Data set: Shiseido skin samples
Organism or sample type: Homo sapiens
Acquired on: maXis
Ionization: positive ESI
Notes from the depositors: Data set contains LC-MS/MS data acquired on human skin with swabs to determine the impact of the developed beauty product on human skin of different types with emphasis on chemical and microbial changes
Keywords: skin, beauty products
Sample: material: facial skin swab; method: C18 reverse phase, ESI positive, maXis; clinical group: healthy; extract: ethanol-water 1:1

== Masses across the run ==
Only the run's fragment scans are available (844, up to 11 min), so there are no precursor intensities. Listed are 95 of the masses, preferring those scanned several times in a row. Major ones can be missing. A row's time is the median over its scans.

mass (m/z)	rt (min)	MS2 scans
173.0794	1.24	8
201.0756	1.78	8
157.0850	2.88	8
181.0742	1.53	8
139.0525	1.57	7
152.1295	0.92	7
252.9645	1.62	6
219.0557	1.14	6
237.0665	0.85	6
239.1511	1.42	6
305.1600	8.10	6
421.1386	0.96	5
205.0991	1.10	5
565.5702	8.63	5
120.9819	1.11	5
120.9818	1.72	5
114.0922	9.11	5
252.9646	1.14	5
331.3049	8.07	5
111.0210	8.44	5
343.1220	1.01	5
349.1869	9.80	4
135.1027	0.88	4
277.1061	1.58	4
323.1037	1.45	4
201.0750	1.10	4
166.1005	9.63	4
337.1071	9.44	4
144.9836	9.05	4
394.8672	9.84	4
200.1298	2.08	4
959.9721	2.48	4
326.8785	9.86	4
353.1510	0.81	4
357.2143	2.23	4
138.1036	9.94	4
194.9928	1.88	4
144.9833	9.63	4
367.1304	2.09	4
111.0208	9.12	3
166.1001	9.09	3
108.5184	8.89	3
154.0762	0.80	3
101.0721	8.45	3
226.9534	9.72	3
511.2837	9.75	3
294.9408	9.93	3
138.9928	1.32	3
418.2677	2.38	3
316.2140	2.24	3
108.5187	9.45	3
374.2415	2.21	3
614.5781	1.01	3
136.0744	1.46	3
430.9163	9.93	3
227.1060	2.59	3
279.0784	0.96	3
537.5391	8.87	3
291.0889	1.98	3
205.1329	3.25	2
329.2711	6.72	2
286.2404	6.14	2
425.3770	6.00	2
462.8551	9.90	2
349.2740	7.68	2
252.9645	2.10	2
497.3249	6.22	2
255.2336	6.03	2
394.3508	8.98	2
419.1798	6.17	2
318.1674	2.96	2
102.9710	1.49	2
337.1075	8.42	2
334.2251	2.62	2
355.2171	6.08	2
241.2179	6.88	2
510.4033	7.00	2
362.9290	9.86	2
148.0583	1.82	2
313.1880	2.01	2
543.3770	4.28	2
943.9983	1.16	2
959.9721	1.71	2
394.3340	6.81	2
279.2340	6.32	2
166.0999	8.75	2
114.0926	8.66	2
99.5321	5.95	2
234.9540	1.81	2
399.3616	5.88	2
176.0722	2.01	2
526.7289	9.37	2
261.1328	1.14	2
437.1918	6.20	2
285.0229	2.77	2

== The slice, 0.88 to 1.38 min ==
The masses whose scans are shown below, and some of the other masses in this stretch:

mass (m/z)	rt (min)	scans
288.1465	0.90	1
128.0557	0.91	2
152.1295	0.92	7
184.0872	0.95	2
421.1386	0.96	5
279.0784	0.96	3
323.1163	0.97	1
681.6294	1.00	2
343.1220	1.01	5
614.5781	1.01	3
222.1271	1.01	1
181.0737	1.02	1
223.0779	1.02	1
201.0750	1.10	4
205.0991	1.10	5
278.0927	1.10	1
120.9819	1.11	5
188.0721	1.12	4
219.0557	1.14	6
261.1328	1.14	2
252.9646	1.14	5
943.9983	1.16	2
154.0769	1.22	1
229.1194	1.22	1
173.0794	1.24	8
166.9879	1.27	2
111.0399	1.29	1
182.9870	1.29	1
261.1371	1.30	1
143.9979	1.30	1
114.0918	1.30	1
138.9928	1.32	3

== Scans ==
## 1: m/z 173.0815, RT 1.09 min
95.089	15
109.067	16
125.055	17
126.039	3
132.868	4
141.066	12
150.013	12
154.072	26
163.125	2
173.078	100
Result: Mass differences fit CH2O2 + H2O to 109.067. By mass alone: 109.067 C7H9O+.

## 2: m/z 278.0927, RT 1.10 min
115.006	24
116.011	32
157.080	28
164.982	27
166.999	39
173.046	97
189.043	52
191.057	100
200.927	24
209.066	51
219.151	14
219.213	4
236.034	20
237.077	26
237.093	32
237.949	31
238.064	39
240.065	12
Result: Ion formula probably C16H12N3O2+. This ion alone may not settle the call. Much of the strong signal is not assigned to this ion.

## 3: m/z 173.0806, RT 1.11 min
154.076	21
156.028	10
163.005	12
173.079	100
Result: Ion formula probably C6H14NaO4+. This ion alone may not settle the call.

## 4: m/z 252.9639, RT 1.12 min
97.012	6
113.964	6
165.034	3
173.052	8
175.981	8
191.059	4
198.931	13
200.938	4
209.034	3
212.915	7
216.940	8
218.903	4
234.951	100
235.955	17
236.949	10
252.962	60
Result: Reads as inorganic or metal-containing ion.

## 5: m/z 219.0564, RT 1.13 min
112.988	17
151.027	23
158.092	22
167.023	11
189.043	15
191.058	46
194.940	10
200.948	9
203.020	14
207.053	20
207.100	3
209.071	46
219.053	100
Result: Reads as metal adduct ion.

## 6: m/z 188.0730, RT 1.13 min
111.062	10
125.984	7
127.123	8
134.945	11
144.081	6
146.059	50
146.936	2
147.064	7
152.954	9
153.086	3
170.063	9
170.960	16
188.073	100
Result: Composition C11H10NO2+; not identified further. This scan alone may not settle the call.

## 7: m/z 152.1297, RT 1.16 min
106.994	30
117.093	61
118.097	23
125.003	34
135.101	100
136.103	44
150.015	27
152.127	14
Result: Composition C6H18NO3+; not identified further. This scan alone may not settle the call.

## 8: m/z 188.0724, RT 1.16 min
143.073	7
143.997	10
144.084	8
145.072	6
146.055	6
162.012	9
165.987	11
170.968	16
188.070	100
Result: Composition C11H10NO2+; not identified further. This scan alone may not settle the call.

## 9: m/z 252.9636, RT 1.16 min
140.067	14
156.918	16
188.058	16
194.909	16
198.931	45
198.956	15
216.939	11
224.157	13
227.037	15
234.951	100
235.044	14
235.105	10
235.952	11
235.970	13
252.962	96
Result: Reads as inorganic or metal-containing ion. This scan alone may not settle the call.

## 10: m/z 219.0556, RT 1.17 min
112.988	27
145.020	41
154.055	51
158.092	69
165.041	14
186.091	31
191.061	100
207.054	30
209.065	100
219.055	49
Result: Reads as calcium adduct ion (CaC7H15O5+). This scan alone may not settle the call.

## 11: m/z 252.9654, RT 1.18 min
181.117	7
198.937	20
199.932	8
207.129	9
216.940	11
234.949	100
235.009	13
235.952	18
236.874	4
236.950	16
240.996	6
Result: Reads as inorganic or metal-containing ion.

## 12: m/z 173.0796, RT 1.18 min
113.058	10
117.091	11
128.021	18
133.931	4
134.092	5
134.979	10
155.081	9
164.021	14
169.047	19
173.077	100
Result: Ion formula probably C6H14NaO4+. This ion alone may not settle the call.

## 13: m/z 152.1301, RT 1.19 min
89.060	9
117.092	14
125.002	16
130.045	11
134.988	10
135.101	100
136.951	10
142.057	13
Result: Ion formula probably C6H18NO3+.
Annotated peaks: m/z 135.101 C6H15O3+ (loss of NH3); m/z 117.092 C6H13O2+ (loss of H2O + NH3); m/z 89.060 C4H9O2+

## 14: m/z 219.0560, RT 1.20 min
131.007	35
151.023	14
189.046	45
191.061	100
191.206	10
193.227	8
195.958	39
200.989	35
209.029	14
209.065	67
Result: Reads as calcium adduct ion (CaC7H15O5+). This scan alone may not settle the call.

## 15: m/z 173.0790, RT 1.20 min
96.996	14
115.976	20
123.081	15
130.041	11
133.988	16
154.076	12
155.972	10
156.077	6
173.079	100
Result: Ion formula probably C6H14NaO4+. This ion alone may not settle the call.

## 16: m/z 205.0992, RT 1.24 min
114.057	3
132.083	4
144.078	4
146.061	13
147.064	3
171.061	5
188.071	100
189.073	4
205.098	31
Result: Putatively Tryptophan (C11H12N2O2, [M+H]+): c1ccc2c(CC(N)C(=O)O)c[nH]c2c1 Alternative with the same formula: O=C(O)CNCc1c[nH]c2ccccc12.
Annotated peaks: m/z 205.098 precursor; m/z 188.071 C11H10NO2+ (loss of NH3); m/z 146.061 C9H8NO+ (loss of C2H5NO)

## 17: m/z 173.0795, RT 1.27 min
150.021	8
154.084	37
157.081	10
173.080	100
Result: Ion formula probably C6H14NaO4+. This ion alone may not settle the call.

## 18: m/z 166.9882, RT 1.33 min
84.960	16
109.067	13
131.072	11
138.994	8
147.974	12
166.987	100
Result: Reads as inorganic or metal-containing ion. This scan alone may not settle the call.

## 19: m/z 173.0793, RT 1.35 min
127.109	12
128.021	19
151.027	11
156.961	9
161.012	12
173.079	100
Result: Composition C6H14NaO4+; not identified further. This ion alone may not settle the call.

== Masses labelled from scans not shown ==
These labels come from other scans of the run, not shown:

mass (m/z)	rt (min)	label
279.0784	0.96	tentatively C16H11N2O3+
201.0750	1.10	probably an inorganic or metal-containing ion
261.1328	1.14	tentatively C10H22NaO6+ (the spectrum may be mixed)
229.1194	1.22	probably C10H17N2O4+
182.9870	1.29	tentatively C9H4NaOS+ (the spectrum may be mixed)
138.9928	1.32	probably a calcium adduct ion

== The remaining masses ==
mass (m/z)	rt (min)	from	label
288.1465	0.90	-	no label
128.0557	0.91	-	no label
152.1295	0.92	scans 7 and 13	probably C6H18NO3+
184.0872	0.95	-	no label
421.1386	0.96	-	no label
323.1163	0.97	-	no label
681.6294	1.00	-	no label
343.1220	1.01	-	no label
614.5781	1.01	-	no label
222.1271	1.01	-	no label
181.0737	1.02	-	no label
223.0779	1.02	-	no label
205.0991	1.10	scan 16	putatively Tryptophan or an isomer, C11H12N2O2 [M+H]+
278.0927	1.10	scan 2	tentatively C16H12N3O2+ (the spectrum may be mixed)
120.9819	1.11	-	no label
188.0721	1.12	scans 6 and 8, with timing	probably [M+H-NH3]+ of the molecule that gives 205.0991 (putatively Tryptophan or an isomer)
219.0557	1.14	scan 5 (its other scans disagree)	probably a metal adduct ion
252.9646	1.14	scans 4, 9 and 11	probably an inorganic or metal-containing ion
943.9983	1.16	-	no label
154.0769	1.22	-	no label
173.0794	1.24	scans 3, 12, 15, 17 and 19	tentatively C6H14NaO4+
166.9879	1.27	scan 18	probably an inorganic or metal-containing ion
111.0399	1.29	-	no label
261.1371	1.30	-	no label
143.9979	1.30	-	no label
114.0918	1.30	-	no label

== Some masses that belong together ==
- At 1.10 min, 2 masses probably come from one molecule, putatively Tryptophan or an isomer (C11H12N2O2): 205.0991 [M+H]+ and 188.0721 [M+H-NH3]+.